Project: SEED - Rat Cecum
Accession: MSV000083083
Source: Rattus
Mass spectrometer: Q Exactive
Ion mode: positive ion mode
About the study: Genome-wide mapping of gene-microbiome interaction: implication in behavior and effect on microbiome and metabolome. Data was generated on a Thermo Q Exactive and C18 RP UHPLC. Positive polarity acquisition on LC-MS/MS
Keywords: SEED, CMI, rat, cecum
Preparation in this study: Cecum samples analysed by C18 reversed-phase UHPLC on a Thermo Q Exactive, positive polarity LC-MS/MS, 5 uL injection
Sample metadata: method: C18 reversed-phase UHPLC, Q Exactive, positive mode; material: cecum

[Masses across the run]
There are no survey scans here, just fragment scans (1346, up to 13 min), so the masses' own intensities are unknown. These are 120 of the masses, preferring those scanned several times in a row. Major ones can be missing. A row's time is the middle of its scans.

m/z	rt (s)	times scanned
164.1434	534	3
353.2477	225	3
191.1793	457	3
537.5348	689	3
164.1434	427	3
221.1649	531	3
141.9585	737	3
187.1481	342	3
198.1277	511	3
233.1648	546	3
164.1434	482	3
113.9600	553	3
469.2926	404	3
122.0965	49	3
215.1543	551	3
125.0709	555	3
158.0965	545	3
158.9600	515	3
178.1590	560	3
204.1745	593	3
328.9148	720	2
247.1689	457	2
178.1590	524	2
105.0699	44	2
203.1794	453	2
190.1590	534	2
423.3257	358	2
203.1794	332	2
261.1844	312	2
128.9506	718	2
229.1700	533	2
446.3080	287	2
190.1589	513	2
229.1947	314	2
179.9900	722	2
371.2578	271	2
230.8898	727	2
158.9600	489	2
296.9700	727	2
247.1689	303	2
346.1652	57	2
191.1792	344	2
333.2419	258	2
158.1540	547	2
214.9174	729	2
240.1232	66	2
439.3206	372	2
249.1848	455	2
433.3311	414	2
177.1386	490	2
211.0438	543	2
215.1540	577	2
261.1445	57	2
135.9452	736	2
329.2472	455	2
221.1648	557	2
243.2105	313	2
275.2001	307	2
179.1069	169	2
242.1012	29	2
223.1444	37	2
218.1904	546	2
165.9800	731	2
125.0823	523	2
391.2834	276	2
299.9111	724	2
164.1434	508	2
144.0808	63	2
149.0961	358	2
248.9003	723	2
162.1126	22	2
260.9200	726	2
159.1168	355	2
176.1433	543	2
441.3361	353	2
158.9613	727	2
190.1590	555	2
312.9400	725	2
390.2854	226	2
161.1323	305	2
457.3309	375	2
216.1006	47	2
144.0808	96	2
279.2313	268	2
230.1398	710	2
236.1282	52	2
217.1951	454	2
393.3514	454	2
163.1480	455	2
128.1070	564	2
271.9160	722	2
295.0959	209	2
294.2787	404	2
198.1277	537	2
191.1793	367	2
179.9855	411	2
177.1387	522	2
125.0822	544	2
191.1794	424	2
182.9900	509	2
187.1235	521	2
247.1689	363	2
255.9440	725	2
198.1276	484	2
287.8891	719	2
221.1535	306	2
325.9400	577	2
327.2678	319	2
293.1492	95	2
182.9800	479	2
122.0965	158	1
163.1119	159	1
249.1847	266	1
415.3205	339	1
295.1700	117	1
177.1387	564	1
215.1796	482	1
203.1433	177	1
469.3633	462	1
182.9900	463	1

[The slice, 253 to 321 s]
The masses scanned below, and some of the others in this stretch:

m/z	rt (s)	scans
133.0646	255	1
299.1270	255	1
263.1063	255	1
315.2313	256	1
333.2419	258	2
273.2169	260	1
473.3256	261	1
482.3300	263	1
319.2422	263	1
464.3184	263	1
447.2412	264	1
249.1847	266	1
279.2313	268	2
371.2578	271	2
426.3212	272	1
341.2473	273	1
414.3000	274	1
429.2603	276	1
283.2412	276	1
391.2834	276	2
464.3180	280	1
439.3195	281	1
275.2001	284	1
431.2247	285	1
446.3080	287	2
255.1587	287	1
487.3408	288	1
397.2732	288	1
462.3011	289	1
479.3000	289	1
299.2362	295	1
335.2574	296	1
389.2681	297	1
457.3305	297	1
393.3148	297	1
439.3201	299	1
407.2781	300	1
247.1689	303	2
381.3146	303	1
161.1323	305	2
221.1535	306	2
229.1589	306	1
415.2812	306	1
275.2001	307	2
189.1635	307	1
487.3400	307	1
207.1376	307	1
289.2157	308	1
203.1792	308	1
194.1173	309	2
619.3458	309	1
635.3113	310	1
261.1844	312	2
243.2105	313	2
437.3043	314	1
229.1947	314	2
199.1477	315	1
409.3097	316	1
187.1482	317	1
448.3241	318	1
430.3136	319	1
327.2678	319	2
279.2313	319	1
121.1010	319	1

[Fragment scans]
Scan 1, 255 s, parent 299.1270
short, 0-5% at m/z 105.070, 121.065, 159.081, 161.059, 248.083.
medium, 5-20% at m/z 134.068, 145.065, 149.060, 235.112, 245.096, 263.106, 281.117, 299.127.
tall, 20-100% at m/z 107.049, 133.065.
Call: [M+H]+, C18H18O4, O=C1OCC(Cc2cccc(O)c2)C1Cc1cccc(O)c1, Enterolactone [level 2]. Class: Furanoid lignans.
Assigned peaks:
- 105.070 C8H9+ (C10H10O4 lost)
- 107.049 C7H7O+ (C11H12O3 lost)
- 121.065 C8H9O+ (C10H10O3 lost)
- 133.065 C9H9O+ (C9H10O3 lost)
- 145.065 C10H9O+ (C8H10O3 lost)
- 149.060 C9H9O2+ (C9H10O2 lost)
- 159.081 C11H11O+ (C7H8O3 lost)
- 161.059 C10H9O2+ (C8H10O2 lost)
- 235.112 C17H15O+ (CH2O2 + H2O lost)
- 245.096 C18H13O+ (3 H2O lost)
- 263.106 C18H15O2+ (2 H2O lost)
- 281.117 C18H17O3+ (H2O lost)
- 299.127 C18H19O4+ precursor

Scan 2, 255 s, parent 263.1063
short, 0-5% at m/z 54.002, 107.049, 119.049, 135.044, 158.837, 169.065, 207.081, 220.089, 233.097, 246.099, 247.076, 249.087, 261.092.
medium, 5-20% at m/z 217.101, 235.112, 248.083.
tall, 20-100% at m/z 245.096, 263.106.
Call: Appears at about the same time as scan 1, and together they fit one molecule, C18H18O4, as [M+H]+ there and [M+H-2H2O]+ here. The ion is then C18H15O2+.
Assigned peaks:
- 107.049 C7H7O+ (C11H8O lost)
- 119.049 C8H7O+ (C10H8O lost)
- 135.044 C8H7O2+ (C10H8 lost)
- 169.065 C12H9O+ (C6H6O lost)
- 207.081 C15H11O+ (C3H4O lost)
- 217.101 C17H13+ (CH2O2 lost)
- 233.097 C17H13O+ (CH2O lost)
- 235.112 C17H15O+ (CO lost)
- 245.096 C18H13O+ (H2O lost)
- 247.076 C17H11O2+ (CH4 lost)
- 248.083 C17H12O2+•
- 263.106 C18H15O2+ precursor

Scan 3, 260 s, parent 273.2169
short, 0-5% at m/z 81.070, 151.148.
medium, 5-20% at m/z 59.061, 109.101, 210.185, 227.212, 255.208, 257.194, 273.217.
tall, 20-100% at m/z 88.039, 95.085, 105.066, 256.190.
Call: Likely formula C14H28N2O3 ([M+H]+, ion C14H29N2O3+). (p = 0.99). Likely class: Carboxylic acids and derivatives.
Assigned peaks:
- 59.061 C2H7N2+
- 81.070 C6H9+ (C8H20N2O3 lost)
- 88.039 C3H6NO2+ (C11H23NO lost)
- 95.085 C7H11+ (C7H18N2O3 lost)
- 105.066 C3H9N2O2+ (C11H20O lost)
- 109.101 C8H13+ (C6H16N2O3 lost)
- 151.148 C11H19+ (C3H10N2O3 lost)
- 210.185 C13H24NO+ (CH5NO2 lost)
- 227.212 C13H27N2O+ (CH2O2 lost)
- 255.208 C14H27N2O2+ (H2O lost)
- 256.190 C14H26NO3+ (NH3 lost)
- 273.217 C14H29N2O3+ precursor

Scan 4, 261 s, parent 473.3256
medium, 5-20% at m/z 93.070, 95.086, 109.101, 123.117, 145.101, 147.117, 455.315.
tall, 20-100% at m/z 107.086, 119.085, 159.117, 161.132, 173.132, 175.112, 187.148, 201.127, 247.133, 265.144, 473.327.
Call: Ion formula C29H45O5+; adduct and structure open. (p = 1.00). Likely class: Prenol lipids.
Assigned peaks:
- 93.070 C7H9+
- 95.086 C7H11+
- 107.086 C8H11+
- 109.101 C8H13+
- 119.085 C9H11+
- 123.117 C9H15+
- 145.101 C11H13+
- 147.117 C11H15+
- 159.117 C12H15+
- 161.132 C12H17+
- 173.132 C13H17+
- 175.112 C12H15O+
- 187.148 C14H19+
- 201.127 C14H17O+
- 247.133 C15H19O3+
- 265.144 C15H21O4+
- 455.315 C29H43O4+ (H2O lost)
- 473.327 C29H45O5+ precursor

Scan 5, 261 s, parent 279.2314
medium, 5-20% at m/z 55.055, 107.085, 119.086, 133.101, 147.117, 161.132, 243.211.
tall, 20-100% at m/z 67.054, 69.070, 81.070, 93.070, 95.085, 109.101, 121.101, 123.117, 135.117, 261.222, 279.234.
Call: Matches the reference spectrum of FA 18:3: C18H30O2, ion [M+H]+. Double-bond position and branching are not determined. Compound class: fatty acid.
Assigned peaks:
- 55.055 C4H7+
- 67.054 C5H7+
- 69.070 C5H9+
- 81.070 C6H9+ (C12H22O2 lost)
- 93.070 C7H9+ (C11H22O2 lost)
- 95.085 C7H11+ (C11H20O2 lost)
- 107.085 C8H11+ (C10H20O2 lost)
- 109.101 C8H13+ (C10H18O2 lost)
- 119.086 C9H11+ (C9H20O2 lost)
- 121.101 C9H13+ (C9H18O2 lost)
- 123.117 C9H15+ (C9H16O2 lost)
- 133.101 C10H13+ (C8H18O2 lost)
- 135.117 C10H15+ (C8H16O2 lost)
- 147.117 C11H15+ (C7H16O2 lost)
- 161.132 C12H17+ (C6H14O2 lost)
- 243.211 C18H27+ (2 H2O lost)
- 261.222 C18H29O+ (H2O lost)
- 279.234 C18H31O2+ precursor

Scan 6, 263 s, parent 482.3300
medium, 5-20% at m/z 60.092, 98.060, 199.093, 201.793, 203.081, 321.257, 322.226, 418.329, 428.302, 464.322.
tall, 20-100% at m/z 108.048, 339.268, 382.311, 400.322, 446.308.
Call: [M+H]+ of C27H47NO4S; a weak lead is CC(CCC(=O)NCCS(C)=O)C1CCC2C3C(O)CC4CC(O)CCC4(C)C3CCC12C or something close to it. (p = 0.50).
Assigned peaks:
- 98.060 C5H8NO+
- 108.048 C3H10NOS+
- 321.257 C24H33+
- 339.268 C24H35O+
- 382.311 C26H40NO+
- 400.322 C26H42NO2+
- 446.308 C27H44NO2S+ (2 H2O lost)
Candidates for C27H47NO4S [M+H]+, with the chance of each:
- CC(CCC(=O)NCCS(C)=O)C1CCC2C3C(O)CC4CC(O)CCC4(C)C3CCC12C (0.20)
- CC(CCC(=O)NCCS(C)=O)C1CCC2C3CCC4CC(O)CCC4(C)C3CC(O)C12C (0.15)
- CC(CCC(=O)NCCS(C)=O)C1CCC2C3CC(O)C4CC(O)CCC4(C)C3CCC12C (in silico) (0.04)
- something else (0.61)

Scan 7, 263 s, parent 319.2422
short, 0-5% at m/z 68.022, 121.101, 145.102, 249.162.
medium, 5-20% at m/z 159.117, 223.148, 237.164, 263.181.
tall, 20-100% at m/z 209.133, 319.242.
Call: Best ion formula, uncertain: C24H31+. (p = 0.69).
Assigned peaks:
- 121.101 C9H13+ (C15H18 lost)
- 145.102 C11H13+ (C13H18 lost)
- 159.117 C12H15+ (C12H16 lost)
- 209.133 C16H17+ (C8H14 lost)
- 223.148 C17H19+ (C7H12 lost)
- 237.164 C18H21+ (C6H10 lost)
- 319.242 C24H31+ precursor

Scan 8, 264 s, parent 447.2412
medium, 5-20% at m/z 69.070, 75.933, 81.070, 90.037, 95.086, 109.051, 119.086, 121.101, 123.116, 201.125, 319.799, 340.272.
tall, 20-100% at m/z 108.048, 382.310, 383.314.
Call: Small ions: 123.116 C9H15+, 121.101 C9H13+, 95.086 C7H11+, 81.070 C6H9+, 69.070 C5H9+.

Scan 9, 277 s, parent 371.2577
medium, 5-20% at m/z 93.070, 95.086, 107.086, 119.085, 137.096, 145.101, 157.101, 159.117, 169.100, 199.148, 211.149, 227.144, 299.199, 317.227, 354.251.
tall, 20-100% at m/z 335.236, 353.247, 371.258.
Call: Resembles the [M+H-H2O]+ spectrum of 12-Ketolithocholic acid (CC(CCC(=O)O)C1CCC2C3CCC4CC(O)CCC4(C)C3CC(=O)C12C, m/z 373.2737); the precursor differs by -H2. (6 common, 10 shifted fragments) That gives C24H35O3+. Treat the relationship as a lead only.
Assigned peaks:
- 93.070 C7H9+
- 95.086 C7H11+
- 107.086 C8H11+
- 119.085 C9H11+
- 145.101 C11H13+
- 157.101 C12H13+
- 159.117 C12H15+
- 199.148 C15H19+ (C9H16O3 lost)
- 211.149 C16H19+ (C8H16O3 lost)
- 227.144 C16H19O+ (C8H16O2 lost)
- 317.227 C24H29+ (3 H2O lost)
- 335.236 C24H31O+ (2 H2O lost)
- 353.247 C24H33O2+ (H2O lost)
- 371.258 C24H35O3+ precursor

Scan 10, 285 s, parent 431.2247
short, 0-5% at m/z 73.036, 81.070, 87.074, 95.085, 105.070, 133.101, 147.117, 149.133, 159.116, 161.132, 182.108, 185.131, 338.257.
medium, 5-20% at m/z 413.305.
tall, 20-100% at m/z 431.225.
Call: Small ions: 161.132 C12H17+, 149.133 C11H17+, 147.117 C11H15+, 133.101 C10H13+, 105.070 C8H9+, 95.085 C7H11+, 81.070 C6H9+.

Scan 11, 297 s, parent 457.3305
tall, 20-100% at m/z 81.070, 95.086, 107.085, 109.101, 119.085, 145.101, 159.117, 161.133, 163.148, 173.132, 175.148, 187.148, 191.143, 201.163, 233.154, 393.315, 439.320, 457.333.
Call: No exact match. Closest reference: Asiatic Acid, CC1CCC2(C(=O)O)CCC3(C)C(=CCC4C5(C)CC(O)C(O)C(C)(CO)C5CCC43C)C2C1C ([M+H-H2O]+ 471.3469), shifted by -14.0157 (-CH2). 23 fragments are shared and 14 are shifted. Ion formula C29H45O4+. Treat the relationship as a lead only.
Assigned peaks:
- 81.070 C6H9+
- 95.086 C7H11+
- 107.085 C8H11+
- 109.101 C8H13+
- 119.085 C9H11+
- 145.101 C11H13+
- 159.117 C12H15+
- 161.133 C12H17+
- 163.148 C12H19+
- 173.132 C13H17+
- 175.148 C13H19+
- 187.148 C14H19+
- 191.143 C13H19O+
- 201.163 C15H21+
- 233.154 C15H21O2+
- 393.315 C28H41O+ (CH2O2 + H2O lost)
- 439.320 C29H43O3+ (H2O lost)
- 457.333 C29H45O4+ precursor

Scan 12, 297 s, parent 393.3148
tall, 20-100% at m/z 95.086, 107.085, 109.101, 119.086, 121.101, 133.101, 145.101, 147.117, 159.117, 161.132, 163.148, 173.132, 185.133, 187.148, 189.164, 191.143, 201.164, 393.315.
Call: Ion formula C28H41O+; adduct and structure open. (p = 0.99).
Assigned peaks:
- 95.086 C7H11+
- 107.085 C8H11+
- 109.101 C8H13+
- 119.086 C9H11+
- 121.101 C9H13+
- 133.101 C10H13+
- 145.101 C11H13+
- 147.117 C11H15+
- 159.117 C12H15+
- 161.132 C12H17+
- 163.148 C12H19+
- 173.132 C13H17+
- 185.133 C14H17+
- 187.148 C14H19+
- 189.164 C14H21+
- 191.143 C13H19O+
- 201.164 C15H21+ (C13H20O lost)
- 393.315 C28H41O+ precursor

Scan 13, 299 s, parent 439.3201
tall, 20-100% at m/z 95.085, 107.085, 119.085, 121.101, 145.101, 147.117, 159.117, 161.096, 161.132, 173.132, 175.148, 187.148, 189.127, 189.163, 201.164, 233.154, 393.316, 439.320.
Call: Level 3: related to the [M+H-H2O]+ ion of 3-Hydroxy-11-ursen-28,13-olide, CC1CCC23CCC4(C)C5(C)CCC6C(C)(C)C(O)CCC6(C)C5C=CC4(OC2=O)C3C1C, with +O -CH2 (+1.9793 Da). (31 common, 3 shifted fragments) That gives C29H43O3+. The formula is firmer than the structure.
Assigned peaks:
- 95.085 C7H11+
- 107.085 C8H11+
- 119.085 C9H11+
- 121.101 C9H13+
- 145.101 C11H13+
- 147.117 C11H15+
- 159.117 C12H15+
- 161.096 C11H13O+
- 161.132 C12H17+
- 173.132 C13H17+
- 175.148 C13H19+
- 187.148 C14H19+
- 189.127 C13H17O+
- 189.163 C14H21+
- 201.164 C15H21+
- 393.316 C28H41O+ (CH2O2 lost)
- 439.320 C29H43O3+ precursor

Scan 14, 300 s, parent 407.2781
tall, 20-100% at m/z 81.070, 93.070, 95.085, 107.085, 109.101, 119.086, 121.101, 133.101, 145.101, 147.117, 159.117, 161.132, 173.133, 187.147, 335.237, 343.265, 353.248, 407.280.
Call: Likely formula C24H38O5 ([M+H]+, ion C24H39O5+). (p = 0.95). Likely class: Steroids and steroid derivatives.
Assigned peaks:
- 81.070 C6H9+
- 93.070 C7H9+
- 95.085 C7H11+
- 107.085 C8H11+
- 109.101 C8H13+
- 119.086 C9H11+
- 121.101 C9H13+
- 133.101 C10H13+
- 145.101 C11H13+
- 147.117 C11H15+
- 159.117 C12H15+
- 161.132 C12H17+
- 173.133 C13H17+
- 187.147 C14H19+
- 335.237 C24H31O+
- 353.248 C24H33O2+ (3 H2O lost)
- 407.280 C24H39O5+ precursor
Candidates for C24H38O5 [M+H]+, with the chance of each:
- CC(CCC(=O)O)C1CCC2C3C(=O)C(O)C4CC(O)CCC4(C)C3CCC12C (0.14)
- 3alpha,12beta-Dihydroxy-11-oxo-5beta-cholan-24-oic Acid, CC(CCC(=O)O)C1CCC2C3CCC4CC(O)CCC4(C)C3C(=O)C(O)C12C (0.06)
- 7-Ketodeoxycholic acid, CC(CCC(=O)O)C1CCC2C3C(=O)CC4CC(O)CCC4(C)C3CC(O)C12C (0.04)
- CC(CCC(=O)O)C1CCC2C3CCC4CC(O)CCC4(C)C3CC(=O)OC12C (0.04)
- something else (0.72)

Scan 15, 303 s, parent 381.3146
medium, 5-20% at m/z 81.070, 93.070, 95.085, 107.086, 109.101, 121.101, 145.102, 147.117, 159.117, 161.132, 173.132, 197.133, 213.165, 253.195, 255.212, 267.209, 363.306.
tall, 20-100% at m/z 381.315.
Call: Best ion formula, uncertain: C27H41O+. (p = 0.79). Likely class: Steroids and steroid derivatives.
Assigned peaks:
- 81.070 C6H9+
- 93.070 C7H9+
- 95.085 C7H11+
- 107.086 C8H11+
- 109.101 C8H13+
- 121.101 C9H13+
- 145.102 C11H13+
- 147.117 C11H15+
- 159.117 C12H15+
- 161.132 C12H17+
- 173.132 C13H17+
- 197.133 C15H17+ (C12H24O lost)
- 213.165 C16H21+ (C11H20O lost)
- 253.195 C19H25+ (C8H16O lost)
- 255.212 C19H27+ (C8H14O lost)
- 363.306 C27H39+ (H2O lost)
- 381.315 C27H41O+ precursor

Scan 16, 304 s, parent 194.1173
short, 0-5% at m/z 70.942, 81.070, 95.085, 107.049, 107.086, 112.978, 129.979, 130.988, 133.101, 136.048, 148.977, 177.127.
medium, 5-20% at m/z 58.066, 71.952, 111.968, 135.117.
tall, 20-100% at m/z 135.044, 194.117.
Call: Ion formula C11H16NO2+; adduct and structure open. (p = 1.00).
Assigned peaks:
- 58.066 C3H8N+ (C8H8O2 lost)
- 81.070 C6H9+ (C5H7NO2 lost)
- 107.049 C7H7O+ (C4H9NO lost)
- 107.086 C8H11+ (C3H5NO2 lost)
- 133.101 C10H13+ (CH3NO2 lost)
- 135.044 C8H7O2+ (C3H9N lost)
- 135.117 C10H15+ (CHNO2 lost)
- 194.117 C11H16NO2+ precursor

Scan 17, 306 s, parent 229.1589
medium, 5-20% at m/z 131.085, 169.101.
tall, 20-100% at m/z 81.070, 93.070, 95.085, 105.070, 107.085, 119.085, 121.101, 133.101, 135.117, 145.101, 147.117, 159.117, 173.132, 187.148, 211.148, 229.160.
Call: Ion formula C16H21O+; adduct and structure open. (p = 0.99).
Assigned peaks:
- 81.070 C6H9+ (C10H12O lost)
- 93.070 C7H9+ (C9H12O lost)
- 95.085 C7H11+ (C9H10O lost)
- 105.070 C8H9+ (C8H12O lost)
- 107.085 C8H11+ (C8H10O lost)
- 119.085 C9H11+ (C7H10O lost)
- 121.101 C9H13+ (C7H8O lost)
- 131.085 C10H11+ (C6H10O lost)
- 133.101 C10H13+ (C6H8O lost)
- 135.117 C10H15+ (C6H6O lost)
- 145.101 C11H13+ (C5H8O lost)
- 147.117 C11H15+ (C5H6O lost)
- 159.117 C12H15+ (C4H6O lost)
- 169.101 C13H13+ (C3H8O lost)
- 173.132 C13H17+ (C3H4O lost)
- 187.148 C14H19+ (C2H2O lost)
- 211.148 C16H19+ (H2O lost)
- 229.160 C16H21O+ precursor

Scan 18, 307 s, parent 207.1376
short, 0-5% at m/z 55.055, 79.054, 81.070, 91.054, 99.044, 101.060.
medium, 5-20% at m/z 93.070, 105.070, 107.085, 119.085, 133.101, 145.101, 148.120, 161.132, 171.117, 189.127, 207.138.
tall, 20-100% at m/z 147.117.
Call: Ion formula C13H19O2+; adduct and structure open. (p = 1.00).
Assigned peaks:
- 55.055 C4H7+ (C9H12O2 lost)
- 93.070 C7H9+ (C6H10O2 lost)
- 105.070 C8H9+ (C5H10O2 lost)
- 107.085 C8H11+ (C5H8O2 lost)
- 119.085 C9H11+ (C4H8O2 lost)
- 133.101 C10H13+ (C3H6O2 lost)
- 145.101 C11H13+ (C2H6O2 lost)
- 147.117 C11H15+ (C2H4O2 lost)
- 161.132 C12H17+ (CH2O2 lost)
- 171.117 C13H15+ (2 H2O lost)
- 189.127 C13H17O+ (H2O lost)
- 207.138 C13H19O2+ precursor

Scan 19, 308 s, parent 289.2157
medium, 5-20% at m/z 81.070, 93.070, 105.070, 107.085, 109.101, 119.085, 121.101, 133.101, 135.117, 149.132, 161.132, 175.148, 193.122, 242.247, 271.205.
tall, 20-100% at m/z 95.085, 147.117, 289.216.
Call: Ion formula C19H29O2+; adduct and structure open. (p = 1.00).
Assigned peaks:
- 81.070 C6H9+
- 93.070 C7H9+ (C12H20O2 lost)
- 95.085 C7H11+ (C12H18O2 lost)
- 105.070 C8H9+ (C11H20O2 lost)
- 107.085 C8H11+ (C11H18O2 lost)
- 109.101 C8H13+ (C11H16O2 lost)
- 119.085 C9H11+ (C10H18O2 lost)
- 121.101 C9H13+ (C10H16O2 lost)
- 133.101 C10H13+ (C9H16O2 lost)
- 135.117 C10H15+ (C9H14O2 lost)
- 147.117 C11H15+ (C8H14O2 lost)
- 149.132 C11H17+ (C8H12O2 lost)
- 161.132 C12H17+ (C7H12O2 lost)
- 175.148 C13H19+ (C6H10O2 lost)
- 193.122 C12H17O2+ (C7H12 lost)
- 271.205 C19H27O+ (H2O lost)
- 289.216 C19H29O2+ precursor

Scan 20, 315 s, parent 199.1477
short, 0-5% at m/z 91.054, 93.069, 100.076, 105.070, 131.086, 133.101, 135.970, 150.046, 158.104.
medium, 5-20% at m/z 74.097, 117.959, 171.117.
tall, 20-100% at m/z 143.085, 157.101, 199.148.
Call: Ion formula C15H19+; adduct and structure open. (p = 1.00).
Assigned peaks:
- 91.054 C7H7+ (C8H12 lost)
- 93.069 C7H9+ (C8H10 lost)
- 105.070 C8H9+ (C7H10 lost)
- 131.086 C10H11+ (C5H8 lost)
- 133.101 C10H13+ (C5H6 lost)
- 143.085 C11H11+ (C4H8 lost)
- 157.101 C12H13+ (C3H6 lost)
- 171.117 C13H15+ (C2H4 lost)
- 199.148 C15H19+ precursor

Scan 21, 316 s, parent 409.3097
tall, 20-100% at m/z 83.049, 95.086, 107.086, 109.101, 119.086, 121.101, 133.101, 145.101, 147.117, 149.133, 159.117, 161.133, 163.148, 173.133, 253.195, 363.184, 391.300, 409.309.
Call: Ion formula C28H41O2+; adduct and structure open. (p = 0.98).
Assigned peaks:
- 83.049 C5H7O+
- 95.086 C7H11+
- 107.086 C8H11+
- 109.101 C8H13+
- 119.086 C9H11+
- 121.101 C9H13+
- 133.101 C10H13+
- 145.101 C11H13+
- 147.117 C11H15+
- 149.133 C11H17+
- 159.117 C12H15+
- 161.133 C12H17+
- 163.148 C12H19+
- 173.133 C13H17+
- 253.195 C19H25+ (C9H16O2 lost)
- 391.300 C28H39O+ (H2O lost)
- 409.309 C28H41O2+ precursor

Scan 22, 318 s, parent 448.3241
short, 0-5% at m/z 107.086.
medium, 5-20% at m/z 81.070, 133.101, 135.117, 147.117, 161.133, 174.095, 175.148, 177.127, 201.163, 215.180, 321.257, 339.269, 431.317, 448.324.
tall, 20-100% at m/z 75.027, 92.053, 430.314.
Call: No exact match. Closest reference: Met-HDCA, CSCCC(NC(=O)CCC(C)C1CCC2C3CC(O)C4CC(O)CCC4(C)C3CCC12C)C(=O)O ([M+H-H2O]+ 506.3299), shifted by -58.0055 (-C2H2O2). 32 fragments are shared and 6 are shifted. That gives C27H46NO2S+. The formula is firmer than the structure.
Assigned peaks:
- 75.027 C3H7S+
- 81.070 C6H9+
- 92.053 C3H10NS+
- 107.086 C8H11+
- 133.101 C10H13+
- 135.117 C10H15+
- 147.117 C11H15+
- 161.133 C12H17+
- 174.095 C8H16NOS+
- 175.148 C13H19+
- 177.127 C12H17O+
- 201.163 C15H21+
- 215.180 C16H23+
- 321.257 C24H33+
- 339.269 C24H35O+
- 430.314 C27H44NOS+ (H2O lost)
- 448.324 C27H46NO2S+ precursor

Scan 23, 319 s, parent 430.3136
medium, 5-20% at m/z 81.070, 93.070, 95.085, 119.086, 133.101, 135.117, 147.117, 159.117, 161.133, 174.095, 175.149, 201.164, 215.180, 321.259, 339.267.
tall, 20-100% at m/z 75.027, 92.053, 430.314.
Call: Best ion formula, uncertain: C27H44NOS+. (p = 0.81).
Assigned peaks:
- 75.027 C3H7S+
- 81.070 C6H9+
- 92.053 C3H10NS+
- 93.070 C7H9+
- 95.085 C7H11+
- 119.086 C9H11+
- 133.101 C10H13+
- 135.117 C10H15+
- 147.117 C11H15+
- 159.117 C12H15+
- 161.133 C12H17+
- 174.095 C8H16NOS+
- 175.149 C13H19+
- 201.164 C15H21+
- 215.180 C16H23+
- 321.259 C24H33+
- 339.267 C24H35O+ (C3H9NS lost)
- 430.314 C27H44NOS+ precursor

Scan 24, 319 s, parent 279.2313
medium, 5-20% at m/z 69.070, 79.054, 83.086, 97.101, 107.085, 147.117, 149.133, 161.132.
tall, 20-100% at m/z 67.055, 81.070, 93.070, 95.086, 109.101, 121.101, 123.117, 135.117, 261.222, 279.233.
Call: Ion formula C18H31O2+; adduct and structure open. (p = 1.00). Likely class: Fatty Acyls.
Assigned peaks:
- 67.055 C5H7+
- 69.070 C5H9+
- 79.054 C6H7+
- 81.070 C6H9+ (C12H22O2 lost)
- 83.086 C6H11+ (C12H20O2 lost)
- 93.070 C7H9+ (C11H22O2 lost)
- 95.086 C7H11+ (C11H20O2 lost)
- 97.101 C7H13+ (C11H18O2 lost)
- 107.085 C8H11+ (C10H20O2 lost)
- 109.101 C8H13+ (C10H18O2 lost)
- 121.101 C9H13+ (C9H18O2 lost)
- 123.117 C9H15+ (C9H16O2 lost)
- 135.117 C10H15+ (C8H16O2 lost)
- 147.117 C11H15+ (C7H16O2 lost)
- 149.133 C11H17+ (C7H14O2 lost)
- 161.132 C12H17+ (C6H14O2 lost)
- 261.222 C18H29O+ (H2O lost)
- 279.233 C18H31O2+ precursor

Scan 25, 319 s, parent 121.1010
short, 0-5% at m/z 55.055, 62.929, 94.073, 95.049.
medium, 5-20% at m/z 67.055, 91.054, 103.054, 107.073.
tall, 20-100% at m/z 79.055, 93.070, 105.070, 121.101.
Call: Ion formula C9H13+; adduct and structure open. (p = 1.00).
Assigned peaks:
- 55.055 C4H7+ (C5H6 lost)
- 67.055 C5H7+ (C4H6 lost)
- 79.055 C6H7+ (C3H6 lost)
- 91.054 C7H7+ (C2H6 lost)
- 93.070 C7H9+ (C2H4 lost)
- 105.070 C8H9+ (CH4 lost)
- 121.101 C9H13+ precursor

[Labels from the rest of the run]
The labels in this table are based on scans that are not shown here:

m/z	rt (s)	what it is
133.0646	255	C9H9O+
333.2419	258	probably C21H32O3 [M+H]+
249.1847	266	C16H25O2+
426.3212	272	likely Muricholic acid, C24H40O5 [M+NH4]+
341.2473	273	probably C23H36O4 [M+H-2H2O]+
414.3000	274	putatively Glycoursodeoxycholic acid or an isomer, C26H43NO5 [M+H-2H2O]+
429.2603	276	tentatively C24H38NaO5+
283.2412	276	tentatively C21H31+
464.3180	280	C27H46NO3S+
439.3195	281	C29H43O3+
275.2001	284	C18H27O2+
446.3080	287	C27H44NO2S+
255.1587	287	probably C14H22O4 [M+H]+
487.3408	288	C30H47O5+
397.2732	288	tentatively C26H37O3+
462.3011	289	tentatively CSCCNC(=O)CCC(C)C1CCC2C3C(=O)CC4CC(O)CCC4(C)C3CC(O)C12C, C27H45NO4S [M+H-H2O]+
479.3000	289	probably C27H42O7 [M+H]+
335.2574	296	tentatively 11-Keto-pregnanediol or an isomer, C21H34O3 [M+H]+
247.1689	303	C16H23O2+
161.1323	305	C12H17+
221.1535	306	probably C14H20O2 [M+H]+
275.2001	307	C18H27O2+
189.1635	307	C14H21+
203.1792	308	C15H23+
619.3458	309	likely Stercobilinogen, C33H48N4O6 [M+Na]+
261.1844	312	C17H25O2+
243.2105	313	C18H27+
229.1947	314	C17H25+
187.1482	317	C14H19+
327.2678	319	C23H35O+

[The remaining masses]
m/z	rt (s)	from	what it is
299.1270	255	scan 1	putatively Enterolactone, C18H18O4 [M+H]+
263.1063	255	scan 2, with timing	probably [M+H-2H2O]+ of the molecule that gives 299.1270 (putatively Enterolactone)
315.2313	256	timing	probably [M+H-H2O]+ of the molecule that gives 333.2419 (C21H32O3)
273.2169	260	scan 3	probably C14H28N2O3 [M+H]+
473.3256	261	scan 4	C29H45O5+
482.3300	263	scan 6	tentatively CC(CCC(=O)NCCS(C)=O)C1CCC2C3C(O)CC4CC(O)CCC4(C)C3CCC12C or an isomer, C27H47NO4S [M+H]+
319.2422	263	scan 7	tentatively C24H31+
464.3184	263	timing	probably [M+H-H2O]+ of the molecule that gives 482.3300 (C27H47NO4S)
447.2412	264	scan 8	unassigned
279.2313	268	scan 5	putatively FA 18:3, C18H30O2 [M+H]+
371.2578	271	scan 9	C24H35O3+
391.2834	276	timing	probably [M+H-H2O]+ of the molecule that gives 426.3212 (likely Muricholic acid)
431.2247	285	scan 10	unassigned
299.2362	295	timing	probably [M+H-2H2O]+ of the molecule that gives 335.2574 (tentatively 11-Keto-pregnanediol or an isomer)
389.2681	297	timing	probably [M+H-H2O]+ of the molecule that gives 407.2781 (C24H38O5)
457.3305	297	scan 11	C29H45O4+
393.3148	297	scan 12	C28H41O+
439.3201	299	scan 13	C29H43O3+
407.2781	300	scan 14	probably C24H38O5 [M+H]+
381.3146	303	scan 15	tentatively C27H41O+
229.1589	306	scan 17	C16H21O+
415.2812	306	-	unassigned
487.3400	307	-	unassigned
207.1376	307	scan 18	C13H19O2+
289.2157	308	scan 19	C19H29O2+
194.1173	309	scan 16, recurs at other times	C11H16NO2+ (perhaps background, or a peak's tail)
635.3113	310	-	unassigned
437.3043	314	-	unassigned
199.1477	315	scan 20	C15H19+
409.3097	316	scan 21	C28H41O2+
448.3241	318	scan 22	C27H46NO2S+
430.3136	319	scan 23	tentatively C27H44NOS+
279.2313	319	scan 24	C18H31O2+
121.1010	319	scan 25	C9H13+

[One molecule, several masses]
- At 255 s, 2 masses probably come from one molecule, putatively Enterolactone (C18H18O4): 299.1270 [M+H]+ and 263.1063 [M+H-2H2O]+.
- At 258 s, 2 masses probably come from one molecule, C21H32O3: 333.2419 [M+H]+ and 315.2313 [M+H-H2O]+.
- At 263 s, 2 masses probably come from one molecule, tentatively CC(CCC(=O)NCCS(C)=O)C1CCC2C3C(O)CC4CC(O)CCC4(C)C3CCC12C or an isomer (C27H47NO4S): 482.3300 [M+H]+ and 464.3184 [M+H-H2O]+.
- At 272 s, 2 masses probably come from one molecule, likely Muricholic acid (C24H40O5): 426.3212 [M+NH4]+ and 391.2834 [M+H-H2O]+.
- At 296 s, 2 masses probably come from one molecule, tentatively 11-Keto-pregnanediol or an isomer (C21H34O3): 335.2574 [M+H]+ and 299.2362 [M+H-2H2O]+.
- At 300 s, 2 masses probably come from one molecule, C24H38O5: 407.2781 [M+H]+ and 389.2681 [M+H-H2O]+.